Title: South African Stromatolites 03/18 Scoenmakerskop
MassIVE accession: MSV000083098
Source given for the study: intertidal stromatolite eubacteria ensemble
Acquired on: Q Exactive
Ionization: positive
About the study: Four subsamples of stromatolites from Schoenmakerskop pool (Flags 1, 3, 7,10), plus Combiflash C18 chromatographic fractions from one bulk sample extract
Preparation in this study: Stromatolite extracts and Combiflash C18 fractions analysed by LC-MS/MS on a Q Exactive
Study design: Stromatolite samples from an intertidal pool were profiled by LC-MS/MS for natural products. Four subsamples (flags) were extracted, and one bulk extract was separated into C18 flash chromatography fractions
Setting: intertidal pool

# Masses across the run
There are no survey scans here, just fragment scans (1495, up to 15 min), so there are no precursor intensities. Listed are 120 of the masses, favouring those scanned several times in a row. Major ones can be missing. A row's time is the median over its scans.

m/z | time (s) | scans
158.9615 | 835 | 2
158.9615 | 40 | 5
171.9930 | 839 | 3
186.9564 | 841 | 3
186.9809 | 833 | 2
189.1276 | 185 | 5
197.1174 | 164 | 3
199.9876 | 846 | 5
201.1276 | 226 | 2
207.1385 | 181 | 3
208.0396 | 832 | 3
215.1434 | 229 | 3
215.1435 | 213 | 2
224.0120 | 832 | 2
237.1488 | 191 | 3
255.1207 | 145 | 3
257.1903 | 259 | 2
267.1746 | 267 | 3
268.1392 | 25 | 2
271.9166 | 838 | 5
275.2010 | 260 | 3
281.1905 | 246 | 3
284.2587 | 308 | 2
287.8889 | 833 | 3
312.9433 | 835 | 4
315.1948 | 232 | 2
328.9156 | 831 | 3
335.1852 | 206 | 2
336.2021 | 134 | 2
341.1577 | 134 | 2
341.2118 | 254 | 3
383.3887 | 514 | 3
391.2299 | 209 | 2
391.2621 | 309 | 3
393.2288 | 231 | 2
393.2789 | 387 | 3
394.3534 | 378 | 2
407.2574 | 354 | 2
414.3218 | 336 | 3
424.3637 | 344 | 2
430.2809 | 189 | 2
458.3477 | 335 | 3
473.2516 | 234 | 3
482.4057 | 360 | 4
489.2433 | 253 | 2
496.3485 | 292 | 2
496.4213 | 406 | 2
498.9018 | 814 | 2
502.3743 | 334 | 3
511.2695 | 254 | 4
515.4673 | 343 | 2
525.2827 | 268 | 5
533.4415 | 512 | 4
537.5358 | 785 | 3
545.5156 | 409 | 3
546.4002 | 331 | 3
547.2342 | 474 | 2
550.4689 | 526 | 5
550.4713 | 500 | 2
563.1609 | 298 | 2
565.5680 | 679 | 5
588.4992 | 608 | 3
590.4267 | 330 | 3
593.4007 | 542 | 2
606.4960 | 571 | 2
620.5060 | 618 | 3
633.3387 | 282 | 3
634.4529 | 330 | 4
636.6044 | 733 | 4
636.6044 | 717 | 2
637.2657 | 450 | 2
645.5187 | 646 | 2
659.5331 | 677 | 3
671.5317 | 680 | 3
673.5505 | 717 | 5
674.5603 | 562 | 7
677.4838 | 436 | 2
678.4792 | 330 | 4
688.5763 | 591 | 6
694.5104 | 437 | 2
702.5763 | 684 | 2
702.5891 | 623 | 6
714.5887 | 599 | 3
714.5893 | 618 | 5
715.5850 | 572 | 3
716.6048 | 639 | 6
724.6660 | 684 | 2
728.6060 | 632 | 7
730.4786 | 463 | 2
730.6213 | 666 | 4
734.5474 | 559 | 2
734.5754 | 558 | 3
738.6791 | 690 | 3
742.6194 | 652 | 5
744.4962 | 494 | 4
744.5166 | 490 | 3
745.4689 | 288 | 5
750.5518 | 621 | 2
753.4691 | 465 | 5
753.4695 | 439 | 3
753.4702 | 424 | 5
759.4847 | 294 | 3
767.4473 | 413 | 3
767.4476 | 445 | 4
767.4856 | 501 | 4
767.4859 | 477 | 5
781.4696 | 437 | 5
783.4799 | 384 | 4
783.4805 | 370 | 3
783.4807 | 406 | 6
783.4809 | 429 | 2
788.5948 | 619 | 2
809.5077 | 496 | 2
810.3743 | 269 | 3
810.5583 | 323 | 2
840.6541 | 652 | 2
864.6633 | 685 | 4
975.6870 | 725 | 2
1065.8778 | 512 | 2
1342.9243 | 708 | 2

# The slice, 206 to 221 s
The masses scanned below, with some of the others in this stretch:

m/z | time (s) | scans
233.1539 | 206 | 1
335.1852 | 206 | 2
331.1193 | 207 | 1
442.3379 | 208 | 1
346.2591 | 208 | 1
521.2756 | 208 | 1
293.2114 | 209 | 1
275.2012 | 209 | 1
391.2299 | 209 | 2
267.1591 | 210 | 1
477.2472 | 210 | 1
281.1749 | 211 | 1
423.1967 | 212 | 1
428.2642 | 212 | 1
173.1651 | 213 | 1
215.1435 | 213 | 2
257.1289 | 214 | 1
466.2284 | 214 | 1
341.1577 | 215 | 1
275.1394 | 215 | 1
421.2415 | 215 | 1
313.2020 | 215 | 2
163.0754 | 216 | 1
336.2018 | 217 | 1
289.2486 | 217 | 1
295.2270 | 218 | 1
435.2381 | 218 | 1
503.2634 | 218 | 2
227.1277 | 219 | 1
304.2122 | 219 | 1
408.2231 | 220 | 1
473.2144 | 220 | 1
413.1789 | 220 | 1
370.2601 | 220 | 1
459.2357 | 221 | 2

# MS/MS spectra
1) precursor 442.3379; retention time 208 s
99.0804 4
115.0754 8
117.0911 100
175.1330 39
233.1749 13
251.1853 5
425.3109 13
[M+NH4]+ of C21H44O8, probably PPG (7), CC(O)COC(C)COC(C)COC(C)COC(C)COC(C)COC(C)CO. Estimated probability 0.76.
Fragment ions: 99.0804 C6H11O+; 115.0754 C6H11O2+; 117.0911 C6H13O2+; 175.1330 C9H19O3+; 233.1749 C12H25O4+; 251.1853 C12H27O5+; 425.3109 C21H45O8+ loss of NH3
Chance of each structure for C21H44O8 [M+NH4]+: PPG (7), CC(O)COC(C)COC(C)COC(C)COC(C)COC(C)COC(C)CO, p=76%; CC(O)COCC(C)OCC(C)OCC(C)OCC(C)OCC(C)OCC(C)O, p=4%; not listed, p=20%

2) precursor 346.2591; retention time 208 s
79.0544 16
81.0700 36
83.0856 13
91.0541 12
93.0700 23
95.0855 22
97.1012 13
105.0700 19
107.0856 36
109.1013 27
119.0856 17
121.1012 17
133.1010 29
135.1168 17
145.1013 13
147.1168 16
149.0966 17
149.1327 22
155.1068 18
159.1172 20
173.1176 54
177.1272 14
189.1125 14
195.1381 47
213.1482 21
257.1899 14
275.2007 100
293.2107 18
C18H36NO5+; most likely C18H32O5 as [M+NH4]+. No structure assigned. Estimated probability 0.98. Class: Fatty Acyls.
Fragment ions: 79.0544 C6H7+; 81.0700 C6H9+; 83.0856 C6H11+; 91.0541 C7H7+; 93.0700 C7H9+; 95.0855 C7H11+; 97.1012 C7H13+; 105.0700 C8H9+; 107.0856 C8H11+; 109.1013 C8H13+; 119.0856 C9H11+; 121.1012 C9H13+; 133.1010 C10H13+; 135.1168 C10H15+; 145.1013 C11H13+; 147.1168 C11H15+; 149.0966 C10H13O+; 149.1327 C11H17+; 155.1068 C9H15O2+; 159.1172 C12H15+; 173.1176 C9H17O3+; 177.1272 C12H17O+; 189.1125 C9H17O4+; 213.1482 C12H21O3+; 257.1899 C18H25O+; 275.2007 C18H27O2+; 293.2107 C18H29O3+ loss of 2 H2O + NH3

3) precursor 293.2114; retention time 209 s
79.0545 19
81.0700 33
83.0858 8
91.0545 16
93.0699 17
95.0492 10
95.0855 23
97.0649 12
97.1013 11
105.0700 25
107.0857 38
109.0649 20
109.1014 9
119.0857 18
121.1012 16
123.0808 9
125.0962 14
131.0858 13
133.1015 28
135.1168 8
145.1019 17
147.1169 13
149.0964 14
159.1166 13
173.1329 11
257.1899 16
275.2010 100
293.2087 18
Appears at about the same time as scan 2, and together they fit one molecule, C18H32O5, as [M+NH4]+ there and [M+H-2H2O]+ here. The ion is then C18H29O3+.
Fragment ions: 79.0545 C6H7+; 81.0700 C6H9+; 83.0858 C6H11+; 91.0545 C7H7+; 93.0699 C7H9+; 95.0492 C6H7O+; 95.0855 C7H11+; 97.0649 C6H9O+; 97.1013 C7H13+; 105.0700 C8H9+; 107.0857 C8H11+; 109.0649 C7H9O+; 109.1014 C8H13+; 119.0857 C9H11+; 121.1012 C9H13+; 123.0808 C8H11O+; 125.0962 C8H13O+; 131.0858 C10H11+; 133.1015 C10H13+; 135.1168 C10H15+; 145.1019 C11H13+; 147.1169 C11H15+; 149.0964 C10H13O+; 159.1166 C12H15+; 173.1329 C13H17+; 257.1899 C18H25O+ loss of 2 H2O; 275.2010 C18H27O2+ loss of H2O; 293.2087 precursor

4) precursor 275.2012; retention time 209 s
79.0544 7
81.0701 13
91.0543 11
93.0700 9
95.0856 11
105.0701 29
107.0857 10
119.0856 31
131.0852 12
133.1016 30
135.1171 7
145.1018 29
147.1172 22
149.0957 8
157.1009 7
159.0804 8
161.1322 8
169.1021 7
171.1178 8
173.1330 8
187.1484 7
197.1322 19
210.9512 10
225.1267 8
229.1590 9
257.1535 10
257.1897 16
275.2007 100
Composition C18H27O2+; not identified further. Estimated probability 1.00.
Fragment ions: 79.0544 C6H7+; 81.0701 C6H9+; 91.0543 C7H7+; 93.0700 C7H9+; 95.0856 C7H11+; 105.0701 C8H9+; 107.0857 C8H11+; 119.0856 C9H11+; 131.0852 C10H11+; 133.1016 C10H13+; 135.1171 C10H15+; 145.1018 C11H13+; 147.1172 C11H15+; 149.0957 C10H13O+; 157.1009 C12H13+; 159.0804 C11H11O+; 161.1322 C12H17+; 171.1178 C13H15+; 173.1330 C13H17+; 187.1484 C14H19+ loss of C4H8O2; 197.1322 C15H17+; 229.1590 C16H21O+ loss of C2H6O; 257.1897 C18H25O+ loss of H2O; 275.2007 precursor

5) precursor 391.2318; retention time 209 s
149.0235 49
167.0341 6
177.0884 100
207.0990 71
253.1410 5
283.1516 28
[M+H]+ of C15H30N6O6, probably Hexa(methoxymethyl)melamine, COCN(COC)c1nc(N(COC)COC)nc(N(COC)COC)n1. Estimated probability 0.78. Class: Organonitrogen compounds.
Fragment ions: 149.0235 C8H5O3+; 167.0341 C8H7O4+; 177.0884 C7H9N6+; 207.0990 C8H11N6O+
Chance of each structure for C15H30N6O6 [M+H]+: Hexa(methoxymethyl)melamine, COCN(COC)c1nc(N(COC)COC)nc(N(COC)COC)n1, p=78%; not listed, p=22%

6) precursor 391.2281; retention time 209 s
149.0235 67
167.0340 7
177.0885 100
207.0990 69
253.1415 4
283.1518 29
[M+H]+ of C15H30N6O6, probably Hexa(methoxymethyl)melamine, COCN(COC)c1nc(N(COC)COC)nc(N(COC)COC)n1. Estimated probability 0.78.
Fragment ions: 149.0235 C8H5O3+; 167.0340 C8H7O4+; 177.0885 C7H9N6+; 207.0990 C8H11N6O+; 283.1518 C13H21N3O4+•
Chance of each structure for C15H30N6O6 [M+H]+: Hexa(methoxymethyl)melamine, COCN(COC)c1nc(N(COC)COC)nc(N(COC)COC)n1, p=78%; not listed, p=22%

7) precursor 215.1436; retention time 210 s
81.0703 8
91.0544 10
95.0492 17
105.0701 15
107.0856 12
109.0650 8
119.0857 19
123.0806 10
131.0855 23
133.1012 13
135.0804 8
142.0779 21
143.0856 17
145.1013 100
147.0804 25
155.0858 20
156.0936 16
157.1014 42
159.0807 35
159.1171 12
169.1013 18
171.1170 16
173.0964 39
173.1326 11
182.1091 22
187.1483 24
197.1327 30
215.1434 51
Composition C15H19O+; not identified further. Estimated probability 1.00. Class: Prenol lipids.
Fragment ions: 81.0703 C6H9+; 91.0544 C7H7+; 95.0492 C6H7O+; 105.0701 C8H9+; 107.0856 C8H11+; 109.0650 C7H9O+; 119.0857 C9H11+ loss of C6H8O; 123.0806 C8H11O+ loss of C7H8; 131.0855 C10H11+ loss of C5H8O; 133.1012 C10H13+ loss of C5H6O; 135.0804 C9H11O+ loss of C6H8; 142.0779 C11H10+•; 143.0856 C11H11+ loss of C4H8O; 145.1013 C11H13+ loss of C4H6O; 147.0804 C10H11O+ loss of C5H8; 155.0858 C12H11+ loss of C3H8O; 156.0936 C12H12+•; 157.1014 C12H13+ loss of C3H6O; 159.0807 C11H11O+ loss of C4H8; 159.1171 C12H15+ loss of C3H4O; 169.1013 C13H13+ loss of C2H6O; 171.1170 C13H15+ loss of C2H4O; 173.0964 C12H13O+ loss of C3H6; 173.1326 C13H17+ loss of C2H2O; 182.1091 C14H14+•; 187.1483 C14H19+ loss of CO; 197.1327 C15H17+ loss of H2O; 215.1434 precursor

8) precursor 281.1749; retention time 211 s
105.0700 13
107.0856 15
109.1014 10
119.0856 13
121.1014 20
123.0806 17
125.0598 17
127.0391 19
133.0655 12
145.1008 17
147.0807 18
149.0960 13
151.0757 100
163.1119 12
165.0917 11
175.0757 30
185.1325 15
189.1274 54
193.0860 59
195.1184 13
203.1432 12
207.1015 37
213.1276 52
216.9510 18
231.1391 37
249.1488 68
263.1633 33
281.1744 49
Composition C16H25O4+; not identified further. Estimated probability 1.00.
Fragment ions: 105.0700 C8H9+; 107.0856 C8H11+; 109.1014 C8H13+; 119.0856 C9H11+; 121.1014 C9H13+; 123.0806 C8H11O+; 125.0598 C7H9O2+; 127.0391 C6H7O3+; 133.0655 C9H9O+; 145.1008 C11H13+; 147.0807 C10H11O+; 149.0960 C10H13O+; 151.0757 C9H11O2+; 163.1119 C11H15O+; 165.0917 C10H13O2+; 185.1325 C14H17+; 189.1274 C13H17O+ loss of C3H8O3; 193.0860 C11H13O3+ loss of C5H12O; 203.1432 C14H19O+ loss of C2H6O3; 207.1015 C12H15O3+ loss of C4H10O; 213.1276 C15H17O+; 231.1391 C15H19O2+; 249.1488 C15H21O3+ loss of CH4O; 281.1744 precursor

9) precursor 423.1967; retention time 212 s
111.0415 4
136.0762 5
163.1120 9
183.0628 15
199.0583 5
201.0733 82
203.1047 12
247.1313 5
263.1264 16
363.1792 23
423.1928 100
Low-mass fragments fit 163.1120 C11H15O+, 136.0762 C8H10NO+.

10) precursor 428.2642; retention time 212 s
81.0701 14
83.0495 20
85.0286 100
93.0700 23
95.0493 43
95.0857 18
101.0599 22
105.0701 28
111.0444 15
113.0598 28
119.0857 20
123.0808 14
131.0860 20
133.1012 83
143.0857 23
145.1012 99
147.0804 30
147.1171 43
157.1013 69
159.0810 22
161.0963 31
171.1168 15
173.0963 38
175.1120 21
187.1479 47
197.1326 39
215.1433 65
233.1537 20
C22H38NO7+; most likely C22H34O7 as [M+NH4]+. No structure assigned. Estimated probability 0.98.
Fragment ions: 81.0701 C6H9+; 83.0495 C5H7O+; 85.0286 C4H5O2+; 93.0700 C7H9+; 95.0493 C6H7O+; 95.0857 C7H11+; 101.0599 C5H9O2+; 105.0701 C8H9+; 111.0444 C6H7O2+; 113.0598 C6H9O2+; 119.0857 C9H11+; 123.0808 C8H11O+; 131.0860 C10H11+; 133.1012 C10H13+; 143.0857 C11H11+; 145.1012 C11H13+; 147.0804 C10H11O+; 147.1171 C11H15+; 157.1013 C12H13+; 159.0810 C11H11O+; 161.0963 C11H13O+; 171.1168 C13H15+; 173.0963 C12H13O+; 175.1120 C12H15O+; 187.1479 C14H19+; 197.1326 C15H17+; 215.1433 C15H19O+; 233.1537 C15H21O2+
Chance of each structure for C22H34O7 [M+NH4]+: COC1C(OC(=O)C=CC(O)C(C)O)CCC2(CO2)C1C1(C)OC1CC=C(C)C, p=10%; CC=C(C)C(=O)OC1CC2(C)OC2C(OC(C)=O)C2(C)CCC(O)(C(C)(C)O)C12 (in silico), p=7%; not listed, p=83%

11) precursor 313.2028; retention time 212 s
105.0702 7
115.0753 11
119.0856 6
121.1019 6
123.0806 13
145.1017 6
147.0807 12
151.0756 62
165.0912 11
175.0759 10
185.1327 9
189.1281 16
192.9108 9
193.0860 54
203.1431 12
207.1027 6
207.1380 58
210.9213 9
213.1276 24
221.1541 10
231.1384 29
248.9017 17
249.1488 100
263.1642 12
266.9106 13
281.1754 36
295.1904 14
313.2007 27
C17H29O5+; most likely C17H28O5 as [M+H]+. No structure assigned. Estimated probability 0.82.
Fragment ions: 105.0702 C8H9+; 115.0753 C6H11O2+; 119.0856 C9H11+; 121.1019 C9H13+; 123.0806 C8H11O+; 145.1017 C11H13+; 147.0807 C10H11O+; 151.0756 C9H11O2+; 165.0912 C10H13O2+; 185.1327 C14H17+; 203.1431 C14H19O+; 207.1380 C13H19O2+; 213.1276 C15H17O+; 221.1541 C14H21O2+ loss of C3H8O3; 231.1384 C15H19O2+; 249.1488 C15H21O3+; 263.1642 C16H23O3+; 281.1754 C16H25O4+ loss of CH4O; 295.1904 C17H27O4+ loss of H2O; 313.2007 precursor
Chance of each structure for C17H28O5 [M+H]+: Arteether, CCOC1OC2OC3(C)CCC4C(C)CCC(C1C)C24OO3, p=11%; methyl 9-(2-methoxy-3,4-dimethyl-5-oxofuran-2-yl)nonanoate, COC(=O)CCCCCCCCC1(OC)OC(=O)C(C)=C1C, p=10%; not listed, p=79%

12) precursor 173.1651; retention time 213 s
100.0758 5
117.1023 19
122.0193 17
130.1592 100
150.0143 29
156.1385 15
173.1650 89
[M+H]+ of C9H20N2O; best candidate, uncertain: 1,1-dibutylurea, CCCCN(CCCC)C(N)=O. Estimated probability 0.52. Class: Organic carbonic acids and derivatives.
Fragment ions: 100.0758 C5H10NO+ loss of C4H11N; 117.1023 C5H13N2O+ loss of C4H8; 130.1592 C8H20N+ loss of HNCO; 156.1385 C9H18NO+ loss of NH3; 173.1650 precursor
Chance of each structure for C9H20N2O [M+H]+: 1,1-dibutylurea, CCCCN(CCCC)C(N)=O, p=52%; not listed, p=48%

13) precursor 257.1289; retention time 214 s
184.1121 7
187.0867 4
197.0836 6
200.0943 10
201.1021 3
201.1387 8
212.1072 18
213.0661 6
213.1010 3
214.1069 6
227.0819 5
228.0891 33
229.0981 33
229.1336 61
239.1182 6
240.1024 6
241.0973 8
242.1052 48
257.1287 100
Composition C15H17N2O2+; not identified further. Estimated probability 1.00.
Fragment ions: 184.1121 C13H14N+ loss of C2H3NO2; 187.0867 C11H11N2O+ loss of C4H6O; 197.0836 C13H11NO+•; 200.0943 C12H12N2O+•; 201.1021 C12H13N2O+ loss of C3H4O; 201.1387 C13H17N2+ loss of C2O2; 212.1072 C14H14NO+ loss of CH3NO; 213.0661 C12H9N2O2+ loss of C3H8; 227.0819 C13H11N2O2+ loss of C2H6; 228.0891 C13H12N2O2+•; 229.0981 C13H13N2O2+ loss of C2H4; 229.1336 C14H17N2O+ loss of CO; 239.1182 C15H15N2O+ loss of H2O; 240.1024 C15H14NO2+ loss of NH3; 241.0973 C14H13N2O2+ loss of CH4; 242.1052 C14H14N2O2+•; 257.1287 precursor

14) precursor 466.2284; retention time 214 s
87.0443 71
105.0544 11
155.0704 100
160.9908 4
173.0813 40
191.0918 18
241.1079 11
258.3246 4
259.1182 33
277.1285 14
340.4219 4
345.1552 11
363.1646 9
[M+NH4]+ of C20H32O11; a weak lead is CC(O)CC(=O)OC(C)CC(=O)OC(C)CC(=O)OC(C)CC(=O)OC(C)CC(=O)O or something close to it. Estimated probability 0.53.
Fragment ions: 87.0443 C4H7O2+; 105.0544 C4H9O3+; 155.0704 C8H11O3+; 173.0813 C8H13O4+; 191.0918 C8H15O5+; 241.1079 C12H17O5+; 259.1182 C12H19O6+; 277.1285 C12H21O7+; 345.1552 C16H25O8+; 363.1646 C16H27O9+
Chance of each structure for C20H32O11 [M+NH4]+: CC(O)CC(=O)OC(C)CC(=O)OC(C)CC(=O)OC(C)CC(=O)OC(C)CC(=O)O, p=46%; not listed, p=54%

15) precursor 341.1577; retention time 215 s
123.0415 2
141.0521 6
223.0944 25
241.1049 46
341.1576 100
C15H26NaO7+; most likely C15H26O7 as [M+Na]+. No structure assigned. Estimated probability 0.97.
Fragment ions: 123.0415 C5H8NaO2+; 141.0521 C5H10NaO3+; 223.0944 C10H16NaO4+; 241.1049 C10H18NaO5+; 341.1576 precursor

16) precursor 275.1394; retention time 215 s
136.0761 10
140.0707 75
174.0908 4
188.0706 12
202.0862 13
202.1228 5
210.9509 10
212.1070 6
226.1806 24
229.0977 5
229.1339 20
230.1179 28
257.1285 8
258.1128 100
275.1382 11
Composition C15H19N2O3+; not identified further. Estimated probability 0.98.
Fragment ions: 136.0761 C8H10NO+; 140.0707 C7H10NO2+; 174.0908 C11H12NO+; 188.0706 C11H10NO2+ loss of C4H9NO; 202.0862 C12H12NO2+ loss of C3H7NO; 202.1228 C13H16NO+ loss of C2H3NO2; 212.1070 C14H14NO+ loss of CH5NO2; 229.0977 C13H13N2O2+ loss of C2H6O; 229.1339 C14H17N2O+ loss of CH2O2; 230.1179 C14H16NO2+ loss of CH3NO; 257.1285 C15H17N2O2+ loss of H2O; 258.1128 C15H16NO3+ loss of NH3; 275.1382 precursor

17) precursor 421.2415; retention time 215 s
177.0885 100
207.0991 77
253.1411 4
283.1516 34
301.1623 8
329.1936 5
[M+H]+ of C16H32N6O7, probably COCOCN(COC)c1nc(N(COC)COC)nc(N(COC)COC)n1. Estimated probability 0.76.
Fragment ions: 177.0885 C7H9N6+; 207.0991 C8H11N6O+; 301.1623 C11H21N6O4+; 329.1936 C13H25N6O4+ loss of C3H8O3
Chance of each structure for C16H32N6O7 [M+H]+: COCOCN(COC)c1nc(N(COC)COC)nc(N(COC)COC)n1, p=76%; not listed, p=24%

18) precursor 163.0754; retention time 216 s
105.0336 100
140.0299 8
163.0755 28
Composition C10H11O2+; not identified further. Estimated probability 0.94.
Fragment ions: 105.0336 C7H5O+ loss of C3H6O; 163.0755 precursor

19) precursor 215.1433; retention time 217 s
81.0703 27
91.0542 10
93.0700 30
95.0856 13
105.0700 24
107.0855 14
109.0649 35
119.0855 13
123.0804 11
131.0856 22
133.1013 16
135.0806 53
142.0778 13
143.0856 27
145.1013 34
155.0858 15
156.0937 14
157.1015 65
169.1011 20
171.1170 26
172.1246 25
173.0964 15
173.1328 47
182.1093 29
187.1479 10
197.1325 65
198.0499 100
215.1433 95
Composition C15H19O+; not identified further. Estimated probability 1.00.
Fragment ions: 81.0703 C6H9+; 91.0542 C7H7+; 93.0700 C7H9+; 95.0856 C7H11+; 105.0700 C8H9+; 107.0855 C8H11+; 109.0649 C7H9O+; 119.0855 C9H11+ loss of C6H8O; 123.0804 C8H11O+ loss of C7H8; 131.0856 C10H11+ loss of C5H8O; 133.1013 C10H13+ loss of C5H6O; 135.0806 C9H11O+ loss of C6H8; 142.0778 C11H10+•; 143.0856 C11H11+ loss of C4H8O; 145.1013 C11H13+ loss of C4H6O; 155.0858 C12H11+ loss of C3H8O; 156.0937 C12H12+•; 157.1015 C12H13+ loss of C3H6O; 169.1011 C13H13+ loss of C2H6O; 171.1170 C13H15+ loss of C2H4O; 172.1246 C13H16+•; 173.0964 C12H13O+ loss of C3H6; 173.1328 C13H17+ loss of C2H2O; 182.1093 C14H14+•; 187.1479 C14H19+ loss of CO; 197.1325 C15H17+ loss of H2O; 215.1433 precursor

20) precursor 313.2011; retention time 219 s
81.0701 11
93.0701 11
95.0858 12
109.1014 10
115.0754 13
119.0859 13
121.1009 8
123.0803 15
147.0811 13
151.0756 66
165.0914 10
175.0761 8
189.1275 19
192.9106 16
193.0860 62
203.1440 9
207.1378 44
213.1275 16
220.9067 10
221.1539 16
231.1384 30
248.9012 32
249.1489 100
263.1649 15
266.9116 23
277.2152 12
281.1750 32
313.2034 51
Candidate ion formulas, none certain: C17H29O5+ 0.77. If C17H29O5+: fragment formulas: 281.1750 C16H25O4+, 263.1649 C16H23O3+, 249.1489 C15H21O3+, 231.1384 C15H19O2+, 221.1539 C14H21O2+, 213.1275 C15H17O+, 207.1378 C13H19O2+, 203.1440 C14H19O+, 165.0914 C10H13O2+, 151.0756 C9H11O2+, 147.0811 C10H11O+, 123.0803 C8H11O+, 121.1009 C9H13+, 119.0859 C9H11+, 115.0754 C6H11O2+, 109.1014 C8H13+, 95.0858 C7H11+, 93.0701 C7H9+, 81.0701 C6H9+. Losses from the precursor: CH4O to 281.1750.

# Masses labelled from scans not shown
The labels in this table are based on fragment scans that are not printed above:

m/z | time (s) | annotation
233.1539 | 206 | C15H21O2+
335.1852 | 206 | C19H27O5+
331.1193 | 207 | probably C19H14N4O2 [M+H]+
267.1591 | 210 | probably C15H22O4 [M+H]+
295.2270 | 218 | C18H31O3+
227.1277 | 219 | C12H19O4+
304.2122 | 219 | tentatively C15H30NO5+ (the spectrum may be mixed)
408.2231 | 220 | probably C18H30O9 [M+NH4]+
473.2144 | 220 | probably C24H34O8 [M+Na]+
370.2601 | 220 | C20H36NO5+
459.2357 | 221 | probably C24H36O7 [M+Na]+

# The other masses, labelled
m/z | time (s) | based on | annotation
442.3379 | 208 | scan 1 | likely PPG (7), C21H44O8 [M+NH4]+, usually a lab contaminant
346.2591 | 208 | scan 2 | probably C18H32O5 [M+NH4]+
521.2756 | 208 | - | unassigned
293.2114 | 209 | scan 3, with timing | probably [M+H-2H2O]+ of the molecule that gives 346.2591 (C18H32O5)
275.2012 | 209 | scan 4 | C18H27O2+
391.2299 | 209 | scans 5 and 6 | likely Hexa(methoxymethyl)melamine, C15H30N6O6 [M+H]+, usually a lab contaminant
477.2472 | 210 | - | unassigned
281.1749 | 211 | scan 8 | C16H25O4+
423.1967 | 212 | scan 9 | unassigned
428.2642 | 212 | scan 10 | probably C22H34O7 [M+NH4]+
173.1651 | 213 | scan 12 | tentatively 1,1-dibutylurea, C9H20N2O [M+H]+
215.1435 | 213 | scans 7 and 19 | C15H19O+
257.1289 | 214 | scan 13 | C15H17N2O2+
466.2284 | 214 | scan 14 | tentatively CC(O)CC(=O)OC(C)CC(=O)OC(C)CC(=O)OC(C)CC(=O)OC(C)CC(=O)O or an isomer, C20H32O11 [M+NH4]+
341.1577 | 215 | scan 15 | probably C15H26O7 [M+Na]+
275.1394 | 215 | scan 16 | C15H19N2O3+
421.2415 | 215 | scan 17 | likely COCOCN(COC)c1nc(N(COC)COC)nc(N(COC)COC)n1, C16H32N6O7 [M+H]+, usually a lab contaminant
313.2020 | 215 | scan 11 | probably C17H28O5 [M+H]+
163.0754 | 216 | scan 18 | C10H11O2+
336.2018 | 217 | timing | probably [M+NH4]+ of the molecule that gives 341.1577 (C15H26O7)
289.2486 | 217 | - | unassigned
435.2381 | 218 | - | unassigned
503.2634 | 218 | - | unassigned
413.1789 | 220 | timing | probably [M+Na]+ of the molecule that gives 408.2231 (C18H30O9)

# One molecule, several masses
- At 208 s, 2 masses probably come from one molecule, C18H32O5: 346.2591 [M+NH4]+ and 293.2114 [M+H-2H2O]+.
- At 215 s, 2 masses probably come from one molecule, C15H26O7: 341.1577 [M+Na]+ and 336.2018 [M+NH4]+.
- At 220 s, 2 masses probably come from one molecule, C18H30O9: 408.2231 [M+NH4]+ and 413.1789 [M+Na]+.